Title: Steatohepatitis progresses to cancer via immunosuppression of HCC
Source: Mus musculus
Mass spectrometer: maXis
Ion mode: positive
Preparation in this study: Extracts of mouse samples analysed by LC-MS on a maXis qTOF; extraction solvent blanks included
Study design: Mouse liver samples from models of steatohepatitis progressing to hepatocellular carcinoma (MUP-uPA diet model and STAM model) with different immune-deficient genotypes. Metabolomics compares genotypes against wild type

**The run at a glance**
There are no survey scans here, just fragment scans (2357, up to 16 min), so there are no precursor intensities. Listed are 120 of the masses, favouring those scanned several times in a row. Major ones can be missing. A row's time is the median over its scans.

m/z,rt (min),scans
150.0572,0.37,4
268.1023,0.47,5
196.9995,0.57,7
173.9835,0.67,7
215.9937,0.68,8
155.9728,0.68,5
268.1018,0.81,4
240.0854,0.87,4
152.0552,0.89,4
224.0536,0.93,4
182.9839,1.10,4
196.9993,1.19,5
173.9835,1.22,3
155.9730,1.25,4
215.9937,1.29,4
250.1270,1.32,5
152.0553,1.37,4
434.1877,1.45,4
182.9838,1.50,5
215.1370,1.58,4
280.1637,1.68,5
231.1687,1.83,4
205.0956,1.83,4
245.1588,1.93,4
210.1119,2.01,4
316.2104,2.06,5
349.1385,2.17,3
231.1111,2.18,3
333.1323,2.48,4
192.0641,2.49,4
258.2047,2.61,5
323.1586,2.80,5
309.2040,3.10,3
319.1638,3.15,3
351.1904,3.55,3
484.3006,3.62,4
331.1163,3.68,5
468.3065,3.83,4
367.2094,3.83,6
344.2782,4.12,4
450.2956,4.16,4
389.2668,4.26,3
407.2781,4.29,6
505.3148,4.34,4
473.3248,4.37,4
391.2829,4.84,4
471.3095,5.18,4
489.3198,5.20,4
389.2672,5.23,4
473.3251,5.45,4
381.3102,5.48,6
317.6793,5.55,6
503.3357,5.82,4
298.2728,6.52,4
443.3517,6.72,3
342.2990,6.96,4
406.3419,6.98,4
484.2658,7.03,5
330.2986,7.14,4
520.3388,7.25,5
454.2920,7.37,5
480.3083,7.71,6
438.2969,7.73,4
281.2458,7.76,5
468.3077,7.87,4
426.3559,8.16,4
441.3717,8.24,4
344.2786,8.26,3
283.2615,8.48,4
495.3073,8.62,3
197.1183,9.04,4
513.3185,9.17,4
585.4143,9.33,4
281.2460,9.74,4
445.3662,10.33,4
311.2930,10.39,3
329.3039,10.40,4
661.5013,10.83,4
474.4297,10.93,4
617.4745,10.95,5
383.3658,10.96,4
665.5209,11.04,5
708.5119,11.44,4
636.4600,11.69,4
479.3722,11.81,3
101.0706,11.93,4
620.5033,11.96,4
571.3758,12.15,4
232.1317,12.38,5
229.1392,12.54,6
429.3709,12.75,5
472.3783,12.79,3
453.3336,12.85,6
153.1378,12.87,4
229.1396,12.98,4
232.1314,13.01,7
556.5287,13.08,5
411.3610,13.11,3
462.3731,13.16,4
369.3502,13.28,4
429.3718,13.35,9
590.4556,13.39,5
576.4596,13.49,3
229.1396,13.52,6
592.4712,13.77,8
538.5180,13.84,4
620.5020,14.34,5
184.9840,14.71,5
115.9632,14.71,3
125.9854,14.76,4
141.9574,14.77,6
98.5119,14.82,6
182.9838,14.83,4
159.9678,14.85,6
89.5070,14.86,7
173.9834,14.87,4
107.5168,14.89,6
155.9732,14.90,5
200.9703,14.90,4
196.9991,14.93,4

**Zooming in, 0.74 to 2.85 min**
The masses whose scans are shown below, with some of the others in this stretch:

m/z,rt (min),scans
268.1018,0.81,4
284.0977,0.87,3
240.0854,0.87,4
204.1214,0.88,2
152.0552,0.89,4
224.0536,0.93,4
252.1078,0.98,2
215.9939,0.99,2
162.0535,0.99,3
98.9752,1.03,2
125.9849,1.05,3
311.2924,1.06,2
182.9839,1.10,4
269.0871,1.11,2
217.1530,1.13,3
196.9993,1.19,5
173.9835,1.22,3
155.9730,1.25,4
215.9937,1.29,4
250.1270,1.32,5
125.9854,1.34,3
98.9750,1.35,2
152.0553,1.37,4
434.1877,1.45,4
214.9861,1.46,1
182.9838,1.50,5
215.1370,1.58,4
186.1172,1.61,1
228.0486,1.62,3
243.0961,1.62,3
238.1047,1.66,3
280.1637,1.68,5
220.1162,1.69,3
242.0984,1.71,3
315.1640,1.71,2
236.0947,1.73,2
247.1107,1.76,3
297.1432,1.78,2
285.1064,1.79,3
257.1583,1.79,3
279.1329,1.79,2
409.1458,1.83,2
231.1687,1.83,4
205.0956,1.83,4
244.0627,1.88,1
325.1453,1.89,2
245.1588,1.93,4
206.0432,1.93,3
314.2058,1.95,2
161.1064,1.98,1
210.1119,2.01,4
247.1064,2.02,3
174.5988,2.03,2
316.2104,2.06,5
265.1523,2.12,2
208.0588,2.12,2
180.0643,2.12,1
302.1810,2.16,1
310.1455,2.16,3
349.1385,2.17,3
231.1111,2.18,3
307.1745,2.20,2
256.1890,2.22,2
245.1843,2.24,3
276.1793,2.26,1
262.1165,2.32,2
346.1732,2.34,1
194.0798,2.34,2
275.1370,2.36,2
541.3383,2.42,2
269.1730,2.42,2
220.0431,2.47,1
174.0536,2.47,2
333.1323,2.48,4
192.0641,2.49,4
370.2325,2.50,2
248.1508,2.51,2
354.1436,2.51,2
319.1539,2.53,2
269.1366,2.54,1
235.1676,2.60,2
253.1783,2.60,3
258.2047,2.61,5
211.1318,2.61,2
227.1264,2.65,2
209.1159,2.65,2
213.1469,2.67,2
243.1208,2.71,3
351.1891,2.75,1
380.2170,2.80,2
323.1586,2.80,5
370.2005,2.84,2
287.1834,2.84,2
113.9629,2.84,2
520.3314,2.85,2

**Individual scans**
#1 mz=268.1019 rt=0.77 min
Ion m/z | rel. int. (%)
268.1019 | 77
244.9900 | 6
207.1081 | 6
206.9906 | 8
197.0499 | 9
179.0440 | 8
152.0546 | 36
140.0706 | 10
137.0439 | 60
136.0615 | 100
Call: Likely formula C10H13N5O4 ([M+H]+, ion C10H14N5O4+). A better scan would help confirm this. Confidence 0.72.
Chance of each structure for C10H13N5O4 [M+H]+:
  2'-Deoxyguanosine, N=c1nc(O)c2ncn(C3CC(O)C(CO)O3)c2[nH]1, p=24%
  Nc1nc(=O)c2ncn(C3OC(CO)CC3O)c2[nH]1, p=10%
  Oxetanocin G, N=c1nc(O)c2ncn(C3OC(CO)C3CO)c2[nH]1, p=7%
  not listed, p=59%

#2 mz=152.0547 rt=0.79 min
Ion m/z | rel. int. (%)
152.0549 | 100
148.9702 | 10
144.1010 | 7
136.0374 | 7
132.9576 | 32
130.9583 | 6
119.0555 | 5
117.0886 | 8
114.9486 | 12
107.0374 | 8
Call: Tentative composition C4H10NO5+. A better scan would help confirm this.

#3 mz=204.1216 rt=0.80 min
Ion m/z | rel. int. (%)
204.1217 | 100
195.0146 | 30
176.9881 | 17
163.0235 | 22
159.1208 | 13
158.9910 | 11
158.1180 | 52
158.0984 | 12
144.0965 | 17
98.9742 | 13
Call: Tentative composition C9H18NO4+. A better scan would help confirm this.

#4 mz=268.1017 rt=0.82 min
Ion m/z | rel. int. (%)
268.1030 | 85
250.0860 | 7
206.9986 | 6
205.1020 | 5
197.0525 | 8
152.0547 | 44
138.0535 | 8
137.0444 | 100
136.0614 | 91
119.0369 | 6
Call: Likely formula C10H13N5O4 ([M+H]+, ion C10H14N5O4+). A better scan would help confirm this. Confidence 0.76.
Chance of each structure for C10H13N5O4 [M+H]+:
  Adenosine, Nc1ncnc2c1ncn2C1OC(CO)C(O)C1O, p=23%
  2-(hydroxymethyl)-5-(2-imino-1H-purin-9-yl)oxolane-3,4-diol, N=c1nc2c(c[nH]1)ncn2C1OC(CO)C(O)C1O, p=3%
  not listed, p=74%

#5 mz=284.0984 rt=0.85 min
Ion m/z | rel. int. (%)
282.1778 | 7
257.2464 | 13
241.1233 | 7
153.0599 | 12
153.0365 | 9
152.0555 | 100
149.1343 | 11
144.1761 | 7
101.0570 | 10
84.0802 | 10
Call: Losses from the precursor: C5H8O4 to 152.0555. Likely formula C10H13N5O5 ([M+H]+, ion C10H14N5O5+). Confidence 0.86.
Chance of each structure for C10H13N5O5 [M+H]+:
  Guanosine, Nc1nc2c(ncn2C2OC(CO)C(O)C2O)c(=O)[nH]1, p=26%
  not listed, p=74%

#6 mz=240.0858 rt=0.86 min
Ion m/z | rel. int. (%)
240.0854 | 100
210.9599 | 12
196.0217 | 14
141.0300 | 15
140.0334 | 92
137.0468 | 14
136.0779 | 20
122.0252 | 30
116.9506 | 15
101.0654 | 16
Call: Tentative composition C11H14NO5+.

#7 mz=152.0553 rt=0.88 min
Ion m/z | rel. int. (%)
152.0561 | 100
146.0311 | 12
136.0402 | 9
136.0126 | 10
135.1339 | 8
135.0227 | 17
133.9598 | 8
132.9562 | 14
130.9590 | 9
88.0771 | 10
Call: Tentative composition C5H6N5O+. A better scan would help confirm this.

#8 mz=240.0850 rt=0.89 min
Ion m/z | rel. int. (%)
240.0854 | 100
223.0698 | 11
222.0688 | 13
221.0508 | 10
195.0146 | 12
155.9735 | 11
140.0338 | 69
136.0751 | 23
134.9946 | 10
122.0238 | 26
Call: Likely formula C11H13NO5 ([M+H]+, ion C11H14NO5+). A better scan would help confirm this. Confidence 0.75.

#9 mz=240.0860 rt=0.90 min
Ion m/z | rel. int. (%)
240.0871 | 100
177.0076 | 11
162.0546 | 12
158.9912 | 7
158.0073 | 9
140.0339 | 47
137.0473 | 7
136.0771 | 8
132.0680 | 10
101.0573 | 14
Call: Small ions: 140.0339 C6H6NO3+. No formula scored well. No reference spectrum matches.

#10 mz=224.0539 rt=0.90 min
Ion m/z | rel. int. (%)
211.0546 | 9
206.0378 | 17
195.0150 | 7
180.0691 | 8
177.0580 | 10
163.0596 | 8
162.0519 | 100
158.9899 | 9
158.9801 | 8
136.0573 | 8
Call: The ion is C10H10NO5+. A better scan would help confirm this.

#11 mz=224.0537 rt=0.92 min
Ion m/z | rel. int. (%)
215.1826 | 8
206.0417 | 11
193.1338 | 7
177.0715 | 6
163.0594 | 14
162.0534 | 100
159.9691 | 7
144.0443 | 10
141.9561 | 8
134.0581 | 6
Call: Losses from the precursor: H2O to 206.0417. Likely formula C10H9NO5 ([M+H]+, ion C10H10NO5+). A better scan would help confirm this. Confidence 0.91.
Chance of each structure for C10H9NO5 [M+H]+:
  2,3-dihydro-3,5-dihydroxy-2-oxo-3-indoleacetic acid, O=C(O)CC1(O)C(=O)Nc2ccc(O)cc21, p=32%
  3-(2-carboxyethanimidoyl)-2-hydroxybenzoic acid, N=C(CC(=O)O)c1cccc(C(=O)O)c1O, p=3%
  not listed, p=65%

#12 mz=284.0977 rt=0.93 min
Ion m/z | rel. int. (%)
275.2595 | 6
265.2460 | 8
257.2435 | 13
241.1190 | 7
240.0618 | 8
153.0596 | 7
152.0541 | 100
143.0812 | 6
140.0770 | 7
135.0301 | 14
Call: Likely formula C10H13N5O5 ([M+H]+, ion C10H14N5O5+). Confidence 0.83.

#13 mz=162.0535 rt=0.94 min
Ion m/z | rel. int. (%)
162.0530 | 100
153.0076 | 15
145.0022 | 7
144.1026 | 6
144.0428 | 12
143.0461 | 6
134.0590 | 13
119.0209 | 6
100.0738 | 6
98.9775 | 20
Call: Losses from the precursor: H2O to 144.0428, CO to 134.0590. Tentative composition C9H8NO2+. A better scan would help confirm this.

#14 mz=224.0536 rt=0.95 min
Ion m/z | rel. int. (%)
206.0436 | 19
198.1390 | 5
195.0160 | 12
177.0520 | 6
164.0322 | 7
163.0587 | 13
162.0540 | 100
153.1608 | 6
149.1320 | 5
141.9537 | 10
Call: Losses from the precursor: H2O to 206.0436. Likely formula C10H9NO5 ([M+H]+, ion C10H10NO5+). A better scan would help confirm this. Confidence 0.90.
Chance of each structure for C10H9NO5 [M+H]+:
  2,3-dihydro-3,5-dihydroxy-2-oxo-3-indoleacetic acid, O=C(O)CC1(O)C(=O)Nc2ccc(O)cc21, p=32%
  3-(2-carboxyethanimidoyl)-2-hydroxybenzoic acid, N=C(CC(=O)O)c1cccc(C(=O)O)c1O, p=3%
  not listed, p=65%

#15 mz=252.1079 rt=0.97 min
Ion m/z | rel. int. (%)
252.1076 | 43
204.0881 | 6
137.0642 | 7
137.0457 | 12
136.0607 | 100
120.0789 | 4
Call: Likely formula C10H13N5O3 ([M+H]+, ion C10H14N5O3+). A better scan would help confirm this. Confidence 0.84.
Chance of each structure for C10H13N5O3 [M+H]+:
  Oxetanocin A, Nc1ncnc2c1ncn2C1OC(CO)C1CO, p=6%
  cordycepin, Nc1ncnc2c1ncn2C1OC(CO)CC1O, p=4%
  Nc1ncnc2c1ncn2C1OCC(CO)C1O, p=3%
  Deoxyadenosine, Nc1ncnc2c1ncn2C1CC(O)C(CO)O1, p=3%
  5-(6-aminopurin-9-yl)-4-(hydroxymethyl)oxolan-3-ol, Nc1ncnc2c1ncn2C1OCC(O)C1CO, p=3%
  not listed, p=81%

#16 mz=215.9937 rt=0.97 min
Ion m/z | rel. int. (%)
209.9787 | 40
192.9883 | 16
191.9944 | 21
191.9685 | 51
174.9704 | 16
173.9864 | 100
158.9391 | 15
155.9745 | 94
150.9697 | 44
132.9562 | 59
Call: Likely inorganic or metal-containing ion. A better scan would help confirm this. Confidence 0.77.

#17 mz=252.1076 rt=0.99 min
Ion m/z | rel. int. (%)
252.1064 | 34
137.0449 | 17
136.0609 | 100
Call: [M+H]+ of C10H13N5O3; best candidate, uncertain: Deoxyadenosine, Nc1ncnc2c1ncn2C1CC(O)C(CO)O1. Confidence 0.57.
Chance of each structure for C10H13N5O3 [M+H]+:
  Deoxyadenosine, Nc1ncnc2c1ncn2C1CC(O)C(CO)O1, p=57%
  5'-deoxyadenosine, CC1OC(n2cnc3c(N)ncnc32)C(O)C1O, p=4%
  cordycepin, Nc1ncnc2c1ncn2C1OC(CO)CC1O, p=4%
  not listed, p=35%

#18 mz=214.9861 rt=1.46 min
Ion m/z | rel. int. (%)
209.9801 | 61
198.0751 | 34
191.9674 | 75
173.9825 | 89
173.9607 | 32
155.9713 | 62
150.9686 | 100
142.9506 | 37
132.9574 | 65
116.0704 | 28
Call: Likely inorganic or metal-containing ion. A better scan would help confirm this. Confidence 0.74.

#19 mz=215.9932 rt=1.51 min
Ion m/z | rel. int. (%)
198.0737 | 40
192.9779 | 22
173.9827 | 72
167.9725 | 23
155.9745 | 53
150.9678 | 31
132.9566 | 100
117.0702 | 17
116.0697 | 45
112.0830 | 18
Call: Likely inorganic or metal-containing ion. A better scan would help confirm this. Confidence 0.73.

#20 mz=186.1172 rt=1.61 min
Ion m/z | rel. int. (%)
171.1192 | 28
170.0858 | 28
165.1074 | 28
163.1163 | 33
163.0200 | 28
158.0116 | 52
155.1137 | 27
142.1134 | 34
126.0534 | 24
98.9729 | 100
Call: No formula scored well. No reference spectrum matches.

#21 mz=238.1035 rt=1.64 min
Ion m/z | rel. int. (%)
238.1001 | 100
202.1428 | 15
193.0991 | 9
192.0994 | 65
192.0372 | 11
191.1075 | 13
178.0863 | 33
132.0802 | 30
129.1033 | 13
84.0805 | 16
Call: Small ions: 84.0805 C5H10N+. No formula scored well. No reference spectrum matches.

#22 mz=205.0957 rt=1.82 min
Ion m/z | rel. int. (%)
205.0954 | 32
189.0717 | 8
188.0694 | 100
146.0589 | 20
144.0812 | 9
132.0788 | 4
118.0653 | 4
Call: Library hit: Tryptophan; C11H12N2O2; [M+H]+; NC(Cc1c[nH]c2ccccc12)C(=O)O. Alternative with the same formula: O=C(O)CNCc1c[nH]c2ccccc12. Belongs to Organoheterocyclic compounds / Indoles and derivatives.

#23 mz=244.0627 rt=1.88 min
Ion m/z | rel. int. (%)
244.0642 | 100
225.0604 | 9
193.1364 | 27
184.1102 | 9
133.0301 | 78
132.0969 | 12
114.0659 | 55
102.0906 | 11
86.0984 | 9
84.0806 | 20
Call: Small ions: 84.0806 C5H10N+. No formula scored well. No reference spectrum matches.

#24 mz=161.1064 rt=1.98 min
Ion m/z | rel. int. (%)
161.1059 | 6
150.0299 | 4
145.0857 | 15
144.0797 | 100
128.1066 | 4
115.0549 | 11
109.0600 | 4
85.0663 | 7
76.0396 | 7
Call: Losses from the precursor: NH3 to 144.0797. Likely formula C10H12N2 ([M+H]+, ion C10H13N2+). Confidence 0.92. Class: Indoles and derivatives. A better scan would help confirm this.
Chance of each structure for C10H12N2 [M+H]+:
  Tryptamine, NCCc1c[nH]c2ccccc12, p=41%
  not listed, p=59%

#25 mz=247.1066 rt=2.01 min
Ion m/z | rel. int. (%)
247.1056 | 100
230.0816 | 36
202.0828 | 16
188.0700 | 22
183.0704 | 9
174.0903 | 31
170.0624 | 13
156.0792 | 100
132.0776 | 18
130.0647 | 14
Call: The ion is C13H15N2O3+. Confidence 0.96.

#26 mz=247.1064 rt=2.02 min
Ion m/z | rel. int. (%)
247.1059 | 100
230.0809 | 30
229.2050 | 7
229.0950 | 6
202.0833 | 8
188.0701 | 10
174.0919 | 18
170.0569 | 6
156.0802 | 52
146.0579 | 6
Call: Likely formula C13H14N2O3 ([M+H]+, ion C13H15N2O3+). Confidence 0.92.
Chance of each structure for C13H14N2O3 [M+H]+:
  O=C(O)C1Cc2c([nH]c3ccccc23)C(CO)N1, p=43%
  2-amino-5-(1H-indol-3-yl)-4-oxopentanoic acid, NC(CC(=O)Cc1c[nH]c2ccccc12)C(=O)O, p=4%
  not listed, p=53%

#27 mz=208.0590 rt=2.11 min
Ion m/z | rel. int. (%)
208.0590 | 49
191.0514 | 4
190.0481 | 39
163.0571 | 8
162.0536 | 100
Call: The ion is C10H10NO4+. Confidence 1.00.

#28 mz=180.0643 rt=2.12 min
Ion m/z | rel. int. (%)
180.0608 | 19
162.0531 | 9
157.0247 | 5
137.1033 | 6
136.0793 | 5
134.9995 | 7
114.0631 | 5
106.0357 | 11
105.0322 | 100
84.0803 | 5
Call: Losses from the precursor: C2H5NO2 to 105.0322. Tentative composition C9H10NO3+. This spectrum alone may not be enough to confirm it. Confidence 0.70.

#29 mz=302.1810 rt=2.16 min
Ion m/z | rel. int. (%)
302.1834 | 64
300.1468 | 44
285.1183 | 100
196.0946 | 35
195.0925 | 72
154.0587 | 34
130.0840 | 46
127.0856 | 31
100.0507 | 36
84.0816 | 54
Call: No formula scored well. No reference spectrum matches.

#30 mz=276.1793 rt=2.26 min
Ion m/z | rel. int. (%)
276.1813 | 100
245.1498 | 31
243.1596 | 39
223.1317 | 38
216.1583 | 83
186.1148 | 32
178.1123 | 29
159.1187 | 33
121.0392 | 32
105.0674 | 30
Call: Losses from the precursor: C2H4O2 to 216.1583. No formula scored well. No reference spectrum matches.

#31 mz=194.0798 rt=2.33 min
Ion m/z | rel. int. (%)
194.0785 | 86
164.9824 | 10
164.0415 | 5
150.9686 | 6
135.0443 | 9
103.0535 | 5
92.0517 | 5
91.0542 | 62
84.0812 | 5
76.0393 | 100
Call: Tentatively Phenylacetylglycine, O=C(O)CNC(=O)Cc1ccccc1 or a related isomer (C10H11NO3, [M+H]+). A better scan would help confirm this. Confidence 0.54.
Chance of each structure for C10H11NO3 [M+H]+:
  Phenylacetylglycine, O=C(O)CNC(=O)Cc1ccccc1, p=38%
  not listed, p=62%

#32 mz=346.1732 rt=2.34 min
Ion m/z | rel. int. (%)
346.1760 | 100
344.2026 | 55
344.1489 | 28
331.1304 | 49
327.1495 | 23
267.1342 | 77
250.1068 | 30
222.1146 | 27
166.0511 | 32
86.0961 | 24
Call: Small ions: 86.0961 C5H12N+. No formula scored well. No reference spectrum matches.

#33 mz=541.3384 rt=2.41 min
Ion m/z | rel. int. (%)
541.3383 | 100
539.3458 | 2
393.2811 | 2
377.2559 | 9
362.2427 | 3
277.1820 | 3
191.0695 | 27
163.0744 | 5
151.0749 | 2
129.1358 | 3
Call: Likely formula C30H44N4O5 ([M+H]+, ion C30H45N4O5+). Confidence 0.91.

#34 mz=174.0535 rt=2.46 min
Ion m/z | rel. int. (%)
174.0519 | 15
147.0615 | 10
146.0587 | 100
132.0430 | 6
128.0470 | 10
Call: The ion is C10H8NO2+. Confidence 0.99.
Chance of each structure:
  N-Phenylmaleimide, O=C1C=CC(=O)N1c1ccccc1 as [M+H]+, p=9%
  (2-oxo-2,3-dihydro-1H-indol-3-yl)acetic acid, O=C(O)CC1C(O)=Nc2ccccc21 as [M+H-H2O]+, p=6%
  not listed, p=85%

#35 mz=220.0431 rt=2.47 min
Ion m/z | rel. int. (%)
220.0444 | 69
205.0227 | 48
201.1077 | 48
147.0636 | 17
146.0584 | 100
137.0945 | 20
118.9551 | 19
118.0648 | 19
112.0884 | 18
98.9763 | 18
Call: Small ions: 118.0648 C8H8N+. No formula scored well. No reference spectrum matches.

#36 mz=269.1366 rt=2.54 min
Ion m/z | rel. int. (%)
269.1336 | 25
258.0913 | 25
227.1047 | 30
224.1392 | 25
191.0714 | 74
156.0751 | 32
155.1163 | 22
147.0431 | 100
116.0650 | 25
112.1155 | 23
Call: No formula scored well. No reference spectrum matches.

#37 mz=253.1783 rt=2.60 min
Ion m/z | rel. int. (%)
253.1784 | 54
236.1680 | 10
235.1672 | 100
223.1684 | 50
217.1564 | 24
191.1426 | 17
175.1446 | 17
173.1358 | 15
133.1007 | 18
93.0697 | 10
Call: The ion is C15H25O3+. Confidence 0.99.

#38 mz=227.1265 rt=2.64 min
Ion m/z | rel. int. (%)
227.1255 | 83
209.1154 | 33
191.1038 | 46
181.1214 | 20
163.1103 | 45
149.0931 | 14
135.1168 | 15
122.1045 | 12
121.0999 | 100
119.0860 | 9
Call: Likely formula C12H18O4 ([M+H]+, ion C12H19O4+). Confidence 0.91.
Chance of each structure for C12H18O4 [M+H]+:
  O=C(O)CC1CCC2C(CC(=O)O)CCC12, p=12%
  2-[3-(carboxymethyl)-2-bicyclo[2.2.2]octanyl]acetic acid, O=C(O)CC1C2CCC(CC2)C1CC(=O)O, p=6%
  not listed, p=82%

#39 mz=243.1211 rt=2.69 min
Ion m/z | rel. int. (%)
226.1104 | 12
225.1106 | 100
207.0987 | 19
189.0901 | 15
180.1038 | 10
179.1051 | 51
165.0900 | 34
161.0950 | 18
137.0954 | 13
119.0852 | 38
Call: Likely formula C12H18O5 ([M+H]+, ion C12H19O5+). Confidence 0.97.
Chance of each structure for C12H18O5 [M+H]+:
  O=C(O)CCC12CCCCC1(O)OC(=O)CC2, p=10%
  O=C(O)CCC1(CCC(=O)O)CCCCC1=O, p=9%
  O=C(O)CCCCC1C(=O)CCC1CC(=O)O (in silico), p=7%
  CC1CCC(CC(=O)O)C(CCC(=O)O)C1=O, p=5%
  3-[3-(2-carboxyethyl)-2-oxocyclohexyl]propanoic acid, O=C(O)CCC1CCCC(CCC(=O)O)C1=O, p=4%
  not listed, p=65%

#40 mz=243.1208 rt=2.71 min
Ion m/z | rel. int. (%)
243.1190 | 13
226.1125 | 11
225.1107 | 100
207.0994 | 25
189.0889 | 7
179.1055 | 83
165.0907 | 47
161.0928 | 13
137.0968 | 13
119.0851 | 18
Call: Likely formula C12H18O5 ([M+H]+, ion C12H19O5+). Confidence 0.99.
Chance of each structure for C12H18O5 [M+H]+:
  O=C(O)CCC12CCCCC1(O)OC(=O)CC2, p=10%
  O=C(O)CCC1(CCC(=O)O)CCCCC1=O, p=9%
  O=C(O)CCCCC1C(=O)CCC1CC(=O)O (in silico), p=7%
  CC1CCC(CC(=O)O)C(CCC(=O)O)C1=O, p=5%
  3-[3-(2-carboxyethyl)-2-oxocyclohexyl]propanoic acid, O=C(O)CCC1CCCC(CCC(=O)O)C1=O, p=4%
  not listed, p=65%

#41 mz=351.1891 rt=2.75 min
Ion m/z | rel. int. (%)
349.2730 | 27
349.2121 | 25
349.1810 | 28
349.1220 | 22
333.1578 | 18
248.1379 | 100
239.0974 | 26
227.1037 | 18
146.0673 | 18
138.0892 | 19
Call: Tentative composition C16H28N2NaO5+. This ion alone may not settle the call.

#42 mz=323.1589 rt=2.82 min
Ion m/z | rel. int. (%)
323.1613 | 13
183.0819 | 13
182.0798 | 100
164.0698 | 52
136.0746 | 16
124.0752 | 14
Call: Tentative composition C16H23N2O5+. Confidence 0.51.

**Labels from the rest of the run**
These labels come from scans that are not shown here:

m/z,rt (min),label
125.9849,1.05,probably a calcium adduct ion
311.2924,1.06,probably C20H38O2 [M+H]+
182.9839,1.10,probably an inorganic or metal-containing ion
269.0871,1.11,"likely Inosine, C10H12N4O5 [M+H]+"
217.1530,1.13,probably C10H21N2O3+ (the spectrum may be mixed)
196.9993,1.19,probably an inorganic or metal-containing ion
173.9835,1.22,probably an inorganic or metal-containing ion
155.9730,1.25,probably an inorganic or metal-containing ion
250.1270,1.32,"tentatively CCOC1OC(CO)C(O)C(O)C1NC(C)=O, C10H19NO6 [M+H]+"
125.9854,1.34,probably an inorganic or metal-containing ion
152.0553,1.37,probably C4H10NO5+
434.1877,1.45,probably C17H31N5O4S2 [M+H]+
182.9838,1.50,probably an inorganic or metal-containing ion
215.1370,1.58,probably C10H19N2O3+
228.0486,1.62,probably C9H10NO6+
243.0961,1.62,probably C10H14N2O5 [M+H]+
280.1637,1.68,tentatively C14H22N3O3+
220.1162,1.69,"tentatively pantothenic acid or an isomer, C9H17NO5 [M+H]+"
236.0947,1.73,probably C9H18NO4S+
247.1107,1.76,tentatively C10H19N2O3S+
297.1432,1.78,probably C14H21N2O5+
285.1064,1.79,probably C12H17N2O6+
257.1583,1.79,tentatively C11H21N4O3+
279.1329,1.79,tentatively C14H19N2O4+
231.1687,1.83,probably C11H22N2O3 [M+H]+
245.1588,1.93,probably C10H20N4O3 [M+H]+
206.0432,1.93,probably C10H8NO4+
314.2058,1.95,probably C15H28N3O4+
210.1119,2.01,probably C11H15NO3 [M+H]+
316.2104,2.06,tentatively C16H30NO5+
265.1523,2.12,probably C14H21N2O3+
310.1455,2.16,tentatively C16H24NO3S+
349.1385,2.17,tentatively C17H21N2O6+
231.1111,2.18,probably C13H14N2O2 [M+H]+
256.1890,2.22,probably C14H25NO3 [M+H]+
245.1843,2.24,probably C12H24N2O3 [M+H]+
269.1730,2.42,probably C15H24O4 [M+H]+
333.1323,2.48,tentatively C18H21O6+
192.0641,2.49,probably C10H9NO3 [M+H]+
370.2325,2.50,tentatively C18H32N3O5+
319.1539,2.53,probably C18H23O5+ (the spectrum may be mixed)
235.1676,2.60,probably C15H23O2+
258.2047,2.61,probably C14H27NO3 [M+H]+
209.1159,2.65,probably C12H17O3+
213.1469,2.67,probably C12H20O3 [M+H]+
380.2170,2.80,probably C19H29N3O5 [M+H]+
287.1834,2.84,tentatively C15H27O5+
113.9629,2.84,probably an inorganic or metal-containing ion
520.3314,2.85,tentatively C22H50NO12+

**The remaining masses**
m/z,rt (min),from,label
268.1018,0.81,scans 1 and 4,probably C10H13N5O4 [M+H]+
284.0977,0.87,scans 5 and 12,probably C10H13N5O5 [M+H]+
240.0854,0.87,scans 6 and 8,probably C11H13NO5 [M+H]+
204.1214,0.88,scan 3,tentatively C9H18NO4+
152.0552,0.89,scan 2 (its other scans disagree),tentatively C4H10NO5+
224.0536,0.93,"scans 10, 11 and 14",probably C10H9NO5 [M+H]+
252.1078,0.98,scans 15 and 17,"tentatively Deoxyadenosine, C10H13N5O3 [M+H]+"
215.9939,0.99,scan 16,probably an inorganic or metal-containing ion
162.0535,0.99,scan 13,tentatively C9H8NO2+
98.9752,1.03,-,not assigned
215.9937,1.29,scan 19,probably an inorganic or metal-containing ion
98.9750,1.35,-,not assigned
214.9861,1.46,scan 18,probably an inorganic or metal-containing ion
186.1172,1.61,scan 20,not assigned
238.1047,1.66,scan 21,not assigned
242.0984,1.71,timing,probably [M+Na]+ of the molecule that gives 220.1162 (tentatively pantothenic acid or an isomer)
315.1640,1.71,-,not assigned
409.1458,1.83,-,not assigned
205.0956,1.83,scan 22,"putatively Tryptophan or an isomer, C11H12N2O2 [M+H]+"
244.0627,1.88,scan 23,not assigned
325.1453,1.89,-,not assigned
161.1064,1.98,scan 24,probably C10H12N2 [M+H]+
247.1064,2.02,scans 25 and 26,probably C13H14N2O3 [M+H]+
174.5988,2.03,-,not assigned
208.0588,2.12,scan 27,C10H10NO4+
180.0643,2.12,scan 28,tentatively C9H10NO3+
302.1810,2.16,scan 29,not assigned
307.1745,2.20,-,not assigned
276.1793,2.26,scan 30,not assigned
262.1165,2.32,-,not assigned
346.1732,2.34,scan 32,not assigned
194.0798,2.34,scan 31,"tentatively Phenylacetylglycine or an isomer, C10H11NO3 [M+H]+"
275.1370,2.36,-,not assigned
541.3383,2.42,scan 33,probably C30H44N4O5 [M+H]+
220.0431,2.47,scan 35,not assigned
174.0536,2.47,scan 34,C10H8NO2+
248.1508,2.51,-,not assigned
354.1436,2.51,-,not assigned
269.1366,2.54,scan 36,not assigned
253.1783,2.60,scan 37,C15H25O3+
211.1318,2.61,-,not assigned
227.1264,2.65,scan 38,probably C12H18O4 [M+H]+
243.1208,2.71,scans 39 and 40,probably C12H18O5 [M+H]+
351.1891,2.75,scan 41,tentatively C16H28N2NaO5+
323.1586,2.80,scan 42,tentatively C16H23N2O5+
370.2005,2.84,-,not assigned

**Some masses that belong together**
- At 1.69 min, 2 masses probably come from one molecule, tentatively pantothenic acid or an isomer (C9H17NO5): 220.1162 [M+H]+ and 242.0984 [M+Na]+.